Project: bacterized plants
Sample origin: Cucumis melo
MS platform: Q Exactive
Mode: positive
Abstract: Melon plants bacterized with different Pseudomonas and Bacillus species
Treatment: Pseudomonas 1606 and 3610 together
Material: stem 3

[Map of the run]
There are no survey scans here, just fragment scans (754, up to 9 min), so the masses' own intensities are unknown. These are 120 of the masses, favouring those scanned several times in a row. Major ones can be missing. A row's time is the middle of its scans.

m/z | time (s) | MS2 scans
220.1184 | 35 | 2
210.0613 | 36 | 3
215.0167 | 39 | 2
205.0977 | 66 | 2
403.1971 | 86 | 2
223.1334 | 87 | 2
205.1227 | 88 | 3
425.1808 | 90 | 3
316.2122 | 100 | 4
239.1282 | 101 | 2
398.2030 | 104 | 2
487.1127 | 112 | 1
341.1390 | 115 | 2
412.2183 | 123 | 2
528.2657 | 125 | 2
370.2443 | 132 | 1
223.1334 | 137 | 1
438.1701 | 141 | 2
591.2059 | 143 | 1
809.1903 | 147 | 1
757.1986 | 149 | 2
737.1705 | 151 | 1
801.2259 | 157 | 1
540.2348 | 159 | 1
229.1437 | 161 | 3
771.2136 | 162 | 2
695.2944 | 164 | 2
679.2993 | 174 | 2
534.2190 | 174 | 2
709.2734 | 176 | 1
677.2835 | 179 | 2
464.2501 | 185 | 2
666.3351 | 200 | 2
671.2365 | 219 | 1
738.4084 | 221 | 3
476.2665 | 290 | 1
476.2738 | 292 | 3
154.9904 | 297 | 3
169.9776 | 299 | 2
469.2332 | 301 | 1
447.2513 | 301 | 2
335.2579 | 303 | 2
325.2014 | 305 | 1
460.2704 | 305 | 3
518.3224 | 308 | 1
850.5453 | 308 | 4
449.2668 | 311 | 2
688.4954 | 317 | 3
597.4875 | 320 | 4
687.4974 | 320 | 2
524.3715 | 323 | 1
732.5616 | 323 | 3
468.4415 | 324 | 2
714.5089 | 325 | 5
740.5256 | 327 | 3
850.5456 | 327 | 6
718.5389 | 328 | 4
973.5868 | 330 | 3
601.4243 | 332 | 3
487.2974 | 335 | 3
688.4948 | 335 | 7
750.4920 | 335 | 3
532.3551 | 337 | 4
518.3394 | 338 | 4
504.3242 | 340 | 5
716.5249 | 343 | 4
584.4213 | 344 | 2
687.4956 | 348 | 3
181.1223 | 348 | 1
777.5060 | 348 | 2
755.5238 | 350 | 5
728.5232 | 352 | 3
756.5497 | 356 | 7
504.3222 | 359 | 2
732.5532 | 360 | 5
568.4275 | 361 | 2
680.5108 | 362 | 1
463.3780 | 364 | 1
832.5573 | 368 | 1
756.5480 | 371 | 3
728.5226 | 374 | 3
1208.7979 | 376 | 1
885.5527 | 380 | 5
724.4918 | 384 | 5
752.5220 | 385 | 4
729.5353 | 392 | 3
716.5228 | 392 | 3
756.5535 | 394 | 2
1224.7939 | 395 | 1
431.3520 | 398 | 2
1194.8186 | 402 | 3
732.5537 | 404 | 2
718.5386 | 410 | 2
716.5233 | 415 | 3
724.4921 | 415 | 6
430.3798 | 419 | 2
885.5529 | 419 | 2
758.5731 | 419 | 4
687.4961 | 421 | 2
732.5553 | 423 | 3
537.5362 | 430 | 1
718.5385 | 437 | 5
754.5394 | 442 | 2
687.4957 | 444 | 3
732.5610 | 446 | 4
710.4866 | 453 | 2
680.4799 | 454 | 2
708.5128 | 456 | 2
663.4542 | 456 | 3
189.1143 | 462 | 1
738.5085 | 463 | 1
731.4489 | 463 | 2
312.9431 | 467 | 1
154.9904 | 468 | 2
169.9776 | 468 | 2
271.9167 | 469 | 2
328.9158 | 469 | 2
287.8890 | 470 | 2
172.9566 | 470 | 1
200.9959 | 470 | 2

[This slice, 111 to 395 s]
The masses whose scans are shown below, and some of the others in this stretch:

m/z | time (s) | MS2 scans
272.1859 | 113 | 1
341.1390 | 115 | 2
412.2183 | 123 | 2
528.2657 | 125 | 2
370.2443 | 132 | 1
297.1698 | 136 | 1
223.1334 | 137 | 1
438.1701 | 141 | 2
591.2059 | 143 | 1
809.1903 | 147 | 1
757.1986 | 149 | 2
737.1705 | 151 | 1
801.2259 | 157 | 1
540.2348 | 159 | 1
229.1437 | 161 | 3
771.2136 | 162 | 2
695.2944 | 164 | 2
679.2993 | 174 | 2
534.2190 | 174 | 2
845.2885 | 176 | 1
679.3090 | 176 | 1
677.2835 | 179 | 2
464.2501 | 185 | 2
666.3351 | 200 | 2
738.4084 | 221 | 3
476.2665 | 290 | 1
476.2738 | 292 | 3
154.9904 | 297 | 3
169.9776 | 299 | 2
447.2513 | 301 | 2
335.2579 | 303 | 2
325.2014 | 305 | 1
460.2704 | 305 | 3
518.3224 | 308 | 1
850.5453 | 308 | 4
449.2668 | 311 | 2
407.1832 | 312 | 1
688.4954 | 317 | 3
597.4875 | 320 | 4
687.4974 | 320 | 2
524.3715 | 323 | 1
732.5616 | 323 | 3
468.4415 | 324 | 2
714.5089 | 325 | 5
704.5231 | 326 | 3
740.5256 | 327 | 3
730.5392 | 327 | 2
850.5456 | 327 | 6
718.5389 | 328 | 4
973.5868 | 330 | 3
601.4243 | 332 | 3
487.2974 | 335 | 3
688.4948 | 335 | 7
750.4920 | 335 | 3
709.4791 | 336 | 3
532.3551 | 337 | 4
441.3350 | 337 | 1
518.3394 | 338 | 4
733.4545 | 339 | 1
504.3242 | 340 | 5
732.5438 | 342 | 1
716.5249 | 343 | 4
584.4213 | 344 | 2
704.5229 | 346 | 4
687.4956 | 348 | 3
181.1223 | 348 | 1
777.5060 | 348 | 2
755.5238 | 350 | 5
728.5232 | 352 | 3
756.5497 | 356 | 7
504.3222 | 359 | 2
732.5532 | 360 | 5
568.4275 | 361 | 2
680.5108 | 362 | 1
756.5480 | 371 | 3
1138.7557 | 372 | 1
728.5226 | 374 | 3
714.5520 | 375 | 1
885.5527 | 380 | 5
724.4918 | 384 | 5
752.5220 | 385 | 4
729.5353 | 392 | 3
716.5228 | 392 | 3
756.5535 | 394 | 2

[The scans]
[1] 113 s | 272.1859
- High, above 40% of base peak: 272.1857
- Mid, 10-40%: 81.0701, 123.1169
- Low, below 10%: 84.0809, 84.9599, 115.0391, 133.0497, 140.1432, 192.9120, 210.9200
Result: [M+H]+ of C14H25NO4; a weak lead is COC(=O)CCC(=O)OC1CC(C)(C)NC(C)(C)C1 or something close to it.
Possible structures for C14H25NO4 [M+H]+ (probability): 38% COC(=O)CCC(=O)OC1CC(C)(C)NC(C)(C)C1 | 37% CC1(C)CC(OC(=O)CCCC(=O)O)CC(C)(C)N1 | 25% not listed
Fragment ions: 81.0701 = C6H9+ | 84.0809 = C5H10N+ | 115.0391 = C5H7O3+ | 123.1169 = C9H15+ | 133.0497 = C5H9O4+ | 140.1432 = C9H18N+ | 272.1857 = precursor

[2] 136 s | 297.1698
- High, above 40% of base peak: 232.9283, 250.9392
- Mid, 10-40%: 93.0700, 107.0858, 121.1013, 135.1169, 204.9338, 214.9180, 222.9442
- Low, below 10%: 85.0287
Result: Best ion formula, uncertain: C16H25O5+. Much of the strong signal is not assigned to this ion.

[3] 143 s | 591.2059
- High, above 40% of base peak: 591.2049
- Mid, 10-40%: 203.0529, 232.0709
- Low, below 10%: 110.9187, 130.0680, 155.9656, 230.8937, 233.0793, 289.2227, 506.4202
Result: Best ion formula, uncertain: C27H36NaO13+. A better scan would help confirm this.
Possible structures for C27H36O13 [M+Na]+ (probability): 28% Guaiacylglycerol beta-sinapyl ether 7-O-glucoside, COc1cc(C(OC2OC(CO)C(O)C(O)C2O)C(CO)Oc2c(OC)cc(C=CCO)cc2OC)ccc1O | 72% not listed
Fragment ions: 203.0529 = C6H12NaO6+ | 232.0709 = C11H13NaO4+• | 233.0793 = C11H14NaO4+ | 591.2049 = precursor

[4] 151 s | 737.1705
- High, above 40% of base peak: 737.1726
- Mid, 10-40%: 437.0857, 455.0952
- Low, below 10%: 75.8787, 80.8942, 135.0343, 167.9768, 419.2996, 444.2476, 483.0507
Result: Best ion formula, uncertain: C34H34NaO17+.
Fragment ions: 455.0952 = C21H20NaO10+ | 737.1726 = precursor

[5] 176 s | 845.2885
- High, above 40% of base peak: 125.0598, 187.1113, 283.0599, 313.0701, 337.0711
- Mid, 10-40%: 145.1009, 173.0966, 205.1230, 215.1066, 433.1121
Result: Small ions: 145.1009 C11H13+, 125.0598 C7H9O2+. No formula scored well. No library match.

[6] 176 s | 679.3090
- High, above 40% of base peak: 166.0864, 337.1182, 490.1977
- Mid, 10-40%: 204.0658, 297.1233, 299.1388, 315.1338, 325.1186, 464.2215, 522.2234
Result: No formula scored well. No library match.

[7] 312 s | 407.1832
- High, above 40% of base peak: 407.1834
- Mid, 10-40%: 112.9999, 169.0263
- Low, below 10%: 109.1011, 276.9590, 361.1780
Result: Mass differences fit CH2O2 to 361.1780. Small ions: 109.1011 C8H13+. Formula candidates: C18H32O8P+ 0.37; C23H28NaO5+ 0.18. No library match.

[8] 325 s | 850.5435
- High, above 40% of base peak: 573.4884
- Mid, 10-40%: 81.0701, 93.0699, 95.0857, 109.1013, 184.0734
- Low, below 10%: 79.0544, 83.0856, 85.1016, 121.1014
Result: [M+NH4]+ of PI 34:3, C43H77O13P (rule-based lipid annotation).
Fragment ions: 79.0544 = C6H7+ | 81.0701 = C6H9+ | 83.0856 = C6H11+ | 85.1016 = C6H13+ | 93.0699 = C7H9+ | 95.0857 = C7H11+ | 109.1013 = C8H13+ | 121.1014 = C9H13+ | 573.4884 = C37H65O4+

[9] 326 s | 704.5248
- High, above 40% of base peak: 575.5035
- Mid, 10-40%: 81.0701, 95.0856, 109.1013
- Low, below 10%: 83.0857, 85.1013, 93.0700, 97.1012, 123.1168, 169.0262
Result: Composition C38H75NO8P+; not identified further.
Fragment ions: 81.0701 = C6H9+ | 83.0857 = C6H11+ | 85.1013 = C6H13+ | 93.0700 = C7H9+ | 95.0856 = C7H11+ | 97.1012 = C7H13+ | 109.1013 = C8H13+ | 123.1168 = C9H15+ | 169.0262 = C4H10O5P+ | 575.5035 = C37H67O4+

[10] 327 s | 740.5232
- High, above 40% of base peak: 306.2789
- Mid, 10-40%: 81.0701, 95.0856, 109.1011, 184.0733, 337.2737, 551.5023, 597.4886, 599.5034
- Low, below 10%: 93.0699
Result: Composition C39H76NNaO8P+; not identified further. This ion alone may not settle the call.
Fragment ions: 81.0701 = C6H9+ | 93.0699 = C7H9+ | 95.0856 = C7H11+ | 109.1011 = C8H13+ | 306.2789 = C20H36NO+ | 337.2737 = C21H37O3+ | 599.5034 = C37H68NaO4+

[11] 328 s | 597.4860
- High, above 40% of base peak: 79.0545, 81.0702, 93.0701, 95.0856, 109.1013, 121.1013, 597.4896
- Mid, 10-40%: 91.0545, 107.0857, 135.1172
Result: Best ion formula, uncertain: C39H65O4+.
Fragment ions: 79.0545 = C6H7+ | 81.0702 = C6H9+ | 91.0545 = C7H7+ | 93.0701 = C7H9+ | 95.0856 = C7H11+ | 107.0857 = C8H11+ | 109.1013 = C8H13+ | 121.1013 = C9H13+ | 135.1172 = C10H15+ | 597.4896 = precursor

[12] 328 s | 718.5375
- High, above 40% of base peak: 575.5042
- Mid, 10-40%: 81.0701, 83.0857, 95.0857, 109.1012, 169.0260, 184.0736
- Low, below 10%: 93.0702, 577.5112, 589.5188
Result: Composition C39H77NO8P+; not identified further.
Fragment ions: 81.0701 = C6H9+ | 83.0857 = C6H11+ | 93.0702 = C7H9+ | 95.0857 = C7H11+ | 109.1012 = C8H13+ | 169.0260 = C4H10O5P+ | 184.0736 = C5H15NO4P+ | 575.5042 = C37H67O4+ | 589.5188 = C38H69O4+

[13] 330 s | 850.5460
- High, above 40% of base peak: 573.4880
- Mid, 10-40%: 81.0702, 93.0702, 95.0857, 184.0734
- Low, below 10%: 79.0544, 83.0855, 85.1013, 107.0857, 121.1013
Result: phosphatidylinositol; PI 34:3; C43H77O13P; [M+NH4]+.
Fragment ions: 79.0544 = C6H7+ | 81.0702 = C6H9+ | 83.0855 = C6H11+ | 85.1013 = C6H13+ | 93.0702 = C7H9+ | 95.0857 = C7H11+ | 107.0857 = C8H11+ | 121.1013 = C9H13+ | 573.4880 = C37H65O4+

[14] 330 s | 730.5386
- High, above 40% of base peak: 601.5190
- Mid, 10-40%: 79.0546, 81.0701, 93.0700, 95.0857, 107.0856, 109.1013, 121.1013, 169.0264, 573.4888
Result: Composition C40H77NO8P+; not identified further.
Fragment ions: 79.0546 = C6H7+ | 81.0701 = C6H9+ | 93.0700 = C7H9+ | 95.0857 = C7H11+ | 107.0856 = C8H11+ | 109.1013 = C8H13+ | 121.1013 = C9H13+ | 169.0264 = C4H10O5P+ | 573.4888 = C37H65O4+ | 601.5190 = C39H69O4+

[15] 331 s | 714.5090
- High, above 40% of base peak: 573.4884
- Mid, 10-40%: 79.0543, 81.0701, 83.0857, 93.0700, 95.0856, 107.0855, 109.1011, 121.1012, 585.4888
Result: Composition C39H73NO8P+; not identified further.
Fragment ions: 79.0543 = C6H7+ | 81.0701 = C6H9+ | 83.0857 = C6H11+ | 93.0700 = C7H9+ | 95.0856 = C7H11+ | 107.0855 = C8H11+ | 109.1011 = C8H13+ | 121.1012 = C9H13+ | 573.4884 = C37H65O4+ | 585.4888 = C38H65O4+

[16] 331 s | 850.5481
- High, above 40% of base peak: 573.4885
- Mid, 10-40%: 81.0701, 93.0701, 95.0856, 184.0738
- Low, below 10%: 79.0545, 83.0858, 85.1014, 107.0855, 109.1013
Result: Composition C43H81NO13P+; not identified further. Class: Glycerophospholipids.
Fragment ions: 79.0545 = C6H7+ | 81.0701 = C6H9+ | 85.1014 = C6H13+ | 93.0701 = C7H9+ | 95.0856 = C7H11+ | 109.1013 = C8H13+ | 184.0738 = C5H15NO4P+ | 573.4885 = C37H65O4+

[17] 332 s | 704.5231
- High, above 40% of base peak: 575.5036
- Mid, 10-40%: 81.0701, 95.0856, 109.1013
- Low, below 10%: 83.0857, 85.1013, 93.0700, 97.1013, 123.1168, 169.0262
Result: Composition C38H75NO8P+; not identified further.
Fragment ions: 81.0701 = C6H9+ | 83.0857 = C6H11+ | 85.1013 = C6H13+ | 93.0700 = C7H9+ | 95.0856 = C7H11+ | 97.1013 = C7H13+ | 109.1013 = C8H13+ | 123.1168 = C9H15+ | 169.0262 = C4H10O5P+ | 575.5036 = C37H67O4+

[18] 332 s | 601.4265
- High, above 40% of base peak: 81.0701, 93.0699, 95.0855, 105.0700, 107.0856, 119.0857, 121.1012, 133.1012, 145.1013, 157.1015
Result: Composition C40H57O4+; not identified further.
Fragment ions: 81.0701 = C6H9+ | 93.0699 = C7H9+ | 95.0855 = C7H11+ | 105.0700 = C8H9+ | 107.0856 = C8H11+ | 119.0857 = C9H11+ | 121.1012 = C9H13+ | 133.1012 = C10H13+ | 145.1013 = C11H13+ | 157.1015 = C12H13+

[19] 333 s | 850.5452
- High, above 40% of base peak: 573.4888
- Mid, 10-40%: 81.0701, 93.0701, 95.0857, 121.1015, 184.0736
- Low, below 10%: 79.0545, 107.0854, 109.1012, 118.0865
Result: Composition C43H81NO13P+; not identified further.
Fragment ions: 79.0545 = C6H7+ | 81.0701 = C6H9+ | 93.0701 = C7H9+ | 95.0857 = C7H11+ | 107.0854 = C8H11+ | 109.1012 = C8H13+ | 121.1015 = C9H13+ | 184.0736 = C5H15NO4P+ | 573.4888 = C37H65O4+

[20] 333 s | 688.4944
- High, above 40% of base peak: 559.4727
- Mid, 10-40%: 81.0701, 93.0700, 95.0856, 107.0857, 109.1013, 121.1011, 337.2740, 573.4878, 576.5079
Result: Composition C37H71NO8P+; not identified further.
Fragment ions: 81.0701 = C6H9+ | 93.0700 = C7H9+ | 95.0856 = C7H11+ | 107.0857 = C8H11+ | 109.1013 = C8H13+ | 121.1011 = C9H13+ | 337.2740 = C21H37O3+ | 559.4727 = C36H63O4+

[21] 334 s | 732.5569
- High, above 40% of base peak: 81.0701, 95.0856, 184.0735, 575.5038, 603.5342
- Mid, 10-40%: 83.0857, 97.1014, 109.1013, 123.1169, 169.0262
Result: Lipid: PC 32:1 (C40H78NO8P, [M+H]+).
Fragment ions: 81.0701 = C6H9+ | 83.0857 = C6H11+ | 95.0856 = C7H11+ | 97.1014 = C7H13+ | 109.1013 = C8H13+ | 123.1169 = C9H15+ | 169.0262 = C4H10O5P+ | 184.0735 = C5H15NO4P+ | 575.5038 = C37H67O4+ | 603.5342 = C39H71O4+

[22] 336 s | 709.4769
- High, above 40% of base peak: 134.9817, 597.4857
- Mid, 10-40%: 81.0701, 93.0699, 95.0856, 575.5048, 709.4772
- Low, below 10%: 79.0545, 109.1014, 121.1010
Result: C38H71NaO8P+; most likely C38H71O8P as [M+Na]+. No structure assigned. Class: Glycerophospholipids.
Fragment ions: 81.0701 = C6H9+ | 93.0699 = C7H9+ | 95.0856 = C7H11+ | 109.1014 = C8H13+ | 134.9817 = CH5NaO4P+ | 575.5048 = C37H67O4+ | 709.4772 = precursor

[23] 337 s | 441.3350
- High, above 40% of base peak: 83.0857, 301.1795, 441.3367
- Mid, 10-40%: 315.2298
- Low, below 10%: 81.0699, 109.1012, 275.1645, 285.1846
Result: Best ion formula, uncertain: C27H46NaO3+. A better scan would help confirm this.
Possible structures for C27H46O3 [M+Na]+ (probability): 14% cholestan-6-oxo-3,5-diol (LMST01010126), CC(C)CCCC(C)C1CCC2C3CC(=O)C4(O)CC(O)CCC4(C)C3CCC12C | 86% not listed
Fragment ions: 81.0699 = C6H9+ | 83.0857 = C6H11+ | 109.1012 = C8H13+ | 315.2298 = C19H32NaO2+ | 441.3367 = precursor

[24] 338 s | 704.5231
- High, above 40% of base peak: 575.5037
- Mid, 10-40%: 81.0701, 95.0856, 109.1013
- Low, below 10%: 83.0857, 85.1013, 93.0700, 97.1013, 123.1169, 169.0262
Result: Composition C38H75NO8P+; not identified further.
Fragment ions: 81.0701 = C6H9+ | 83.0857 = C6H11+ | 85.1013 = C6H13+ | 93.0700 = C7H9+ | 95.0856 = C7H11+ | 97.1013 = C7H13+ | 109.1013 = C8H13+ | 123.1169 = C9H15+ | 169.0262 = C4H10O5P+ | 575.5037 = C37H67O4+

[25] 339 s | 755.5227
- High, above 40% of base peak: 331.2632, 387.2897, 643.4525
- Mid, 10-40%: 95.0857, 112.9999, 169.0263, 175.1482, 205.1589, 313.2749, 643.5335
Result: Small ions: 95.0857 C7H11+. No formula scored well. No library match.

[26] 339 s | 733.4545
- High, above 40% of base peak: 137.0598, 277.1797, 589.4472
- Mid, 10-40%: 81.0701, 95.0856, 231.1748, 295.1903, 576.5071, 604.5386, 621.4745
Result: Small ions: 95.0856 C7H11+, 81.0701 C6H9+. Formula candidates: C41H65O11+ 0.38. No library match.

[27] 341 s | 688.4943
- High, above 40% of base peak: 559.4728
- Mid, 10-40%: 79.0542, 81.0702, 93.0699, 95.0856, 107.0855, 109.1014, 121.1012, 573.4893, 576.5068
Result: Composition C37H71NO8P+; not identified further. Class: Glycerophospholipids.
Fragment ions: 79.0542 = C6H7+ | 81.0702 = C6H9+ | 93.0699 = C7H9+ | 95.0856 = C7H11+ | 107.0855 = C8H11+ | 109.1014 = C8H13+ | 121.1012 = C9H13+ | 559.4728 = C36H63O4+

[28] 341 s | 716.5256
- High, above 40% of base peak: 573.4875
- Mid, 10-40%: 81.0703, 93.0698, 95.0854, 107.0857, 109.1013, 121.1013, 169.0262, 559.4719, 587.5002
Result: Composition C39H75NO8P+; not identified further.
Fragment ions: 81.0703 = C6H9+ | 93.0698 = C7H9+ | 95.0854 = C7H11+ | 107.0857 = C8H11+ | 109.1013 = C8H13+ | 121.1013 = C9H13+ | 169.0262 = C4H10O5P+ | 559.4719 = C36H63O4+ | 573.4875 = C37H65O4+

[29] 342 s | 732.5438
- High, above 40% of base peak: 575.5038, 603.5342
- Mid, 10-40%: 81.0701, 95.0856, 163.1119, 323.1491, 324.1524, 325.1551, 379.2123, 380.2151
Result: Small ions: 163.1119 C11H15O+, 95.0856 C7H11+, 81.0701 C6H9+. No formula scored well. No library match.

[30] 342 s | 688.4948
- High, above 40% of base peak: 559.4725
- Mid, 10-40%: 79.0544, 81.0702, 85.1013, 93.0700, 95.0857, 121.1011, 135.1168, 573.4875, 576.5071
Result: C37H71NO8P+; most likely C37H67O8P as [M+NH4]+. No structure assigned.
Possible structures for C37H67O8P [M+NH4]+ (probability): 48% CCC=CCC=CCC=CCCCCCCCC(=O)OC(COC(=O)CCCCCCCCCCCCCC)COP(=O)(O)OC | 5% CCC=CCC=CCC=CCCCCCCCCCC(=O)OC(COC(=O)CCCCCCCCCCCC)COP(=O)(O)OC | 4% CCC=CCC=CCC=CCCCCCCCC(=O)OCC(COP(=O)(O)OC)OC(=O)CCCCCCCCCCCCCC (in silico) | 43% not listed
Fragment ions: 79.0544 = C6H7+ | 81.0702 = C6H9+ | 85.1013 = C6H13+ | 93.0700 = C7H9+ | 95.0857 = C7H11+ | 121.1011 = C9H13+ | 135.1168 = C10H15+ | 559.4725 = C36H63O4+

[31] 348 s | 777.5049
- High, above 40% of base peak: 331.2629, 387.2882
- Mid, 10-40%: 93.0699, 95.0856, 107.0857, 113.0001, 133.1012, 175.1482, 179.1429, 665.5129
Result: Small ions: 133.1012 C10H13+, 107.0857 C8H11+, 95.0856 C7H11+, 93.0699 C7H9+. No formula scored well. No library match.

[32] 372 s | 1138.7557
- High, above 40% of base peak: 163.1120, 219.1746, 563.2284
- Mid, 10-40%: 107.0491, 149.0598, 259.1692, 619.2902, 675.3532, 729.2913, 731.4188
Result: Best ion formula, uncertain: C69H104NO12+.
Fragment ions: 107.0491 = C7H7O+ | 149.0598 = C9H9O2+ | 163.1120 = C11H15O+ | 219.1746 = C15H23O+ | 259.1692 = C17H23O2+ | 675.3532 = C40H51O9+ | 729.2913 = C41H45O12+

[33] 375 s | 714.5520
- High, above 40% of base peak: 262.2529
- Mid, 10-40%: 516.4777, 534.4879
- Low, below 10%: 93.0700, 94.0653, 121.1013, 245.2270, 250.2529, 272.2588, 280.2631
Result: Tentatively the lipid HexCer 34:2;O3 (C40H75NO9, [M+H]+).
Fragment ions: 93.0700 = C7H9+ | 94.0653 = C6H8N+ | 121.1013 = C9H13+ | 250.2529 = C17H32N+ | 262.2529 = C18H32N+ | 272.2588 = C16H34NO2+ | 280.2631 = C18H34NO+ | 516.4777 = C34H62NO2+ | 534.4879 = C34H64NO3+

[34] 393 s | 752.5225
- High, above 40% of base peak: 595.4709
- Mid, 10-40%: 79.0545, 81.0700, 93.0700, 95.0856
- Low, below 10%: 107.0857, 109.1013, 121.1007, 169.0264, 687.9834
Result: [M+NH4]+ of C42H71O8P; a weak lead is CCC=CCC=CCC=CCC=CCCCCC(=O)OC(COC(=O)CCCCCCCC=CCC=CCCCCCC)COP(=O)(O)OCC or something close to it.
Fragment ions: 79.0545 = C6H7+ | 81.0700 = C6H9+ | 93.0700 = C7H9+ | 95.0856 = C7H11+ | 107.0857 = C8H11+ | 109.1013 = C8H13+ | 121.1007 = C9H13+ | 169.0264 = C4H10O5P+

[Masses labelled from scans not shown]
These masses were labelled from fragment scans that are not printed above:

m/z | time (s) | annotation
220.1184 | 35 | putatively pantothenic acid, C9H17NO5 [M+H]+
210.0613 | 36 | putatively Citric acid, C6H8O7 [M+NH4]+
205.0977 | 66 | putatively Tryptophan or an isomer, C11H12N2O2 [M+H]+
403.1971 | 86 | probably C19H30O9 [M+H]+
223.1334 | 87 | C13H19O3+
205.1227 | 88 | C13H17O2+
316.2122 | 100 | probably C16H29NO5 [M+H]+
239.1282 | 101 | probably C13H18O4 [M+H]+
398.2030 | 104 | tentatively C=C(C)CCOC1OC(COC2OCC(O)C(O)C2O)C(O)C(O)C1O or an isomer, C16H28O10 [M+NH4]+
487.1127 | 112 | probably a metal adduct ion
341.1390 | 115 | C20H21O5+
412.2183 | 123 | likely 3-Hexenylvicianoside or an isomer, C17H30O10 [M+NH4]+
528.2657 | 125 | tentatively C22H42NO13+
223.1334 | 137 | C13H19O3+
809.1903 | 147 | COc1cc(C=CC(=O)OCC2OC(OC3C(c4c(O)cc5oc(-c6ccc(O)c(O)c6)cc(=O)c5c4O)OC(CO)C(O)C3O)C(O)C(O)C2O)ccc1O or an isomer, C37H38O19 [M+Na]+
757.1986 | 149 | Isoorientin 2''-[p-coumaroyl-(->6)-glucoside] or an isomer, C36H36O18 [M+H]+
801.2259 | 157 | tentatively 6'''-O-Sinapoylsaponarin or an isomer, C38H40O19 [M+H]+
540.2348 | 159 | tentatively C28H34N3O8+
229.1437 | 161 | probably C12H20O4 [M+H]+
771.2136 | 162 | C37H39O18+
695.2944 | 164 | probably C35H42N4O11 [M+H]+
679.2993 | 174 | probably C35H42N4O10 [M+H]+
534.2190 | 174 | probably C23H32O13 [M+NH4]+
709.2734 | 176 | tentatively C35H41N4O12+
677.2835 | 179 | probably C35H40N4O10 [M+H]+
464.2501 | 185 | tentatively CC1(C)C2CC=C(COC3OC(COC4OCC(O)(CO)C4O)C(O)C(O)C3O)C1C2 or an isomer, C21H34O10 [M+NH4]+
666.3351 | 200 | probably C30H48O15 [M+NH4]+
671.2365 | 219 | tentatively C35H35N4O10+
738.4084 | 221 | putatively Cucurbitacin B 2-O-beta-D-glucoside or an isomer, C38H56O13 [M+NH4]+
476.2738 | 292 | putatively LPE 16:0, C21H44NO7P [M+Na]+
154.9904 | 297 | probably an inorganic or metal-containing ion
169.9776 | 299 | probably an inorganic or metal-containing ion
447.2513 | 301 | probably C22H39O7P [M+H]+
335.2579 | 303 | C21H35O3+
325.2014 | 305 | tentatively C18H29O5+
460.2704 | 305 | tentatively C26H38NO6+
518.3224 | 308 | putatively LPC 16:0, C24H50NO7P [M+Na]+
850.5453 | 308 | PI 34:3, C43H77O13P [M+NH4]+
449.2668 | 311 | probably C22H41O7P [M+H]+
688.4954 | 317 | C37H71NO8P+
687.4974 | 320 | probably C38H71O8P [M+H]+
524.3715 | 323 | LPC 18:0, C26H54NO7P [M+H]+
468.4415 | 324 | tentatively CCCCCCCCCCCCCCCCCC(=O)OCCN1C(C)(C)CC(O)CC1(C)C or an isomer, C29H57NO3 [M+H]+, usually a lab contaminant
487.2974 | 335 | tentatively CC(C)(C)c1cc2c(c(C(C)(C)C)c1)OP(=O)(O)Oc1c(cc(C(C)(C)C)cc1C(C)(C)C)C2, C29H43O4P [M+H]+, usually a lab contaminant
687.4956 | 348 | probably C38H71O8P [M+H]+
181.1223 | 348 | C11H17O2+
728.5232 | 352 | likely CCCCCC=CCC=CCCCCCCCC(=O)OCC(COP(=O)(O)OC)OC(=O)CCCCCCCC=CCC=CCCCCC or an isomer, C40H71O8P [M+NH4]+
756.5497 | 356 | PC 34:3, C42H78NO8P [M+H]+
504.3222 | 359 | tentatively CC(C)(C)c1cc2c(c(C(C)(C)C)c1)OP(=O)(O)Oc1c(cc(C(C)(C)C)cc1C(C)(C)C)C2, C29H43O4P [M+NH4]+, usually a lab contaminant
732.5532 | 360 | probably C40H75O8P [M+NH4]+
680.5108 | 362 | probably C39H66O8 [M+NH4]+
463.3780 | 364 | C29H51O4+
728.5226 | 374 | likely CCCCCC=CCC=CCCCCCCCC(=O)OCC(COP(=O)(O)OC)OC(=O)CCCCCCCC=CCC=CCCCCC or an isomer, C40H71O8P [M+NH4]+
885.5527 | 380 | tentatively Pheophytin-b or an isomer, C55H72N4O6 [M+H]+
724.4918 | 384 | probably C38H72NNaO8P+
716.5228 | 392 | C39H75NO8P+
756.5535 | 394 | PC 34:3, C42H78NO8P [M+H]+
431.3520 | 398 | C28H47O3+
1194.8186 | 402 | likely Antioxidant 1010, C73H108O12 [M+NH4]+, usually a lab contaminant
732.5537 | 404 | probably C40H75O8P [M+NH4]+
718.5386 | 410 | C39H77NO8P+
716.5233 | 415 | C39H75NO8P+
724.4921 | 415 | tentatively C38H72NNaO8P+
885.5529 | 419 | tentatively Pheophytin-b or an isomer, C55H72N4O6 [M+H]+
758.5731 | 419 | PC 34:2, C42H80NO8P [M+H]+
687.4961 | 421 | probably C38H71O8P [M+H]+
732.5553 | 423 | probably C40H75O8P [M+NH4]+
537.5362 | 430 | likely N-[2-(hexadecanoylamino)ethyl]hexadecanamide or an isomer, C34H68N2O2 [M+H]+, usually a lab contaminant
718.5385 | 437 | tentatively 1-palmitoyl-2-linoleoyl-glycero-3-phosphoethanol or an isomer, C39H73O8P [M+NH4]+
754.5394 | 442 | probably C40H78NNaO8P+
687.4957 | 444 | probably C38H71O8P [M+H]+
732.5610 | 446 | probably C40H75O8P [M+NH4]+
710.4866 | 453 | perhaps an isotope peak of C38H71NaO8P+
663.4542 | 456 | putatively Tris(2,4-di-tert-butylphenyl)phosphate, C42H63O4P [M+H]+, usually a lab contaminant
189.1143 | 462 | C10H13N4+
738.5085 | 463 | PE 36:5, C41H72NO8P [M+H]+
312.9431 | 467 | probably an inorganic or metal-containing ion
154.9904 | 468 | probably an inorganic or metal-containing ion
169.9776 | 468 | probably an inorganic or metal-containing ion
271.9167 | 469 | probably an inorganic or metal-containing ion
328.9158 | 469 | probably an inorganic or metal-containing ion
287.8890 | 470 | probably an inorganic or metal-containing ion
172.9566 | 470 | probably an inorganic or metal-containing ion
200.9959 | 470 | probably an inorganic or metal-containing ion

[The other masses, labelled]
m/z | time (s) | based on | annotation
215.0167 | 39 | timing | probably [M+Na]+ of the molecule that gives 210.0613 (putatively Citric acid)
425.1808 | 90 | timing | probably [M+Na]+ of the molecule that gives 403.1971 (C19H30O9)
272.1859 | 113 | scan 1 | tentatively COC(=O)CCC(=O)OC1CC(C)(C)NC(C)(C)C1 or an isomer, C14H25NO4 [M+H]+, usually a lab contaminant
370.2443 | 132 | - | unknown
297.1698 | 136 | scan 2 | tentatively C16H25O5+ (the spectrum may be mixed)
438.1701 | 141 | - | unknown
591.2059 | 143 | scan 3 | tentatively C27H36NaO13+
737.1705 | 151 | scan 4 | tentatively C34H34NaO17+
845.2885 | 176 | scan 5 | unknown
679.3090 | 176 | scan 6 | unknown
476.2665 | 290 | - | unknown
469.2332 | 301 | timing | probably [M+Na]+ of the molecule that gives 447.2513 (C22H39O7P)
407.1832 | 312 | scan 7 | unknown
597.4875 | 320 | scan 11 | tentatively C39H65O4+
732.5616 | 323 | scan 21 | PC 32:1, C40H78NO8P [M+H]+
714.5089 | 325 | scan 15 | C39H73NO8P+
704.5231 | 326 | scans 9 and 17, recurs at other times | C38H75NO8P+ (perhaps background, or a peak's tail)
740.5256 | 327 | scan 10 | probably C39H76NNaO8P+
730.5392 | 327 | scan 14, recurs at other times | C40H77NO8P+ (perhaps background, or a peak's tail)
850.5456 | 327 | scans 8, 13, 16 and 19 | PI 34:3, C43H77O13P [M+NH4]+
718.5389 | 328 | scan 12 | C39H77NO8P+
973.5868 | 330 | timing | probably [2M+H]+ of the molecule that gives 487.2974 (C29H43O4P), usually a lab contaminant
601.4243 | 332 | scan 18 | C40H57O4+
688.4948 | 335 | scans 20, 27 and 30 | probably C37H67O8P [M+NH4]+
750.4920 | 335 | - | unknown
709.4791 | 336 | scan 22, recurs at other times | probably C38H71O8P [M+Na]+ (perhaps background, or a peak's tail)
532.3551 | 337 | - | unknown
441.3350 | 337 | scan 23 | tentatively C27H46NaO3+
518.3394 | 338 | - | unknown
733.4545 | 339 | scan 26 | unknown
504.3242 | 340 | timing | probably [M+NH4]+ of the molecule that gives 487.2974 (C29H43O4P), usually a lab contaminant
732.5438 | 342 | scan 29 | unknown
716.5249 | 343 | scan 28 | C39H75NO8P+
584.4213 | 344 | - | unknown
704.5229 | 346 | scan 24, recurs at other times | C38H75NO8P+ (perhaps background, or a peak's tail)
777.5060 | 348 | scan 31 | unknown
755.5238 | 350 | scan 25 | unknown
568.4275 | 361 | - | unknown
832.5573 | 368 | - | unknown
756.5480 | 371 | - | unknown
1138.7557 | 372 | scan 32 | tentatively C69H104NO12+
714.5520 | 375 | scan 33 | tentatively HexCer 34:2;O3, C40H75NO9 [M+H]+
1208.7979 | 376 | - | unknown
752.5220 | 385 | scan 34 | tentatively CCC=CCC=CCC=CCC=CCCCCC(=O)OC(COC(=O)CCCCCCCC=CCC=CCCCCCC)COP(=O)(O)OCC or an isomer, C42H71O8P [M+NH4]+
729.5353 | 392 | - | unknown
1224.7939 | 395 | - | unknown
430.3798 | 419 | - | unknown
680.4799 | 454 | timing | probably [M+NH4]+ of the molecule that gives 663.4542 (putatively Tris(2,4-di-tert-butylphenyl)phosphate), usually a lab contaminant
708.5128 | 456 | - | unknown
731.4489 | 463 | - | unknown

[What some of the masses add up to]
- At 36 s, 2 masses probably come from one molecule, putatively Citric acid (C6H8O7): 210.0613 [M+NH4]+ and 215.0167 [M+Na]+.
- At 86 s, 2 masses probably come from one molecule, C19H30O9: 403.1971 [M+H]+ and 425.1808 [M+Na]+.
- At 301 s, 2 masses probably come from one molecule, C22H39O7P: 447.2513 [M+H]+ and 469.2332 [M+Na]+.
- At 335 s, 3 masses probably come from one molecule, tentatively CC(C)(C)c1cc2c(c(C(C)(C)C)c1)OP(=O)(O)Oc1c(cc(C(C)(C)C)cc1C(C)(C)C)C2 (C29H43O4P), usually a lab contaminant: 487.2974 [M+H]+, 504.3242 [M+NH4]+ and 973.5868 [2M+H]+.
- At 456 s, 2 masses probably come from one molecule, putatively Tris(2,4-di-tert-butylphenyl)phosphate (C42H63O4P), usually a lab contaminant: 663.4542 [M+H]+ and 680.4799 [M+NH4]+.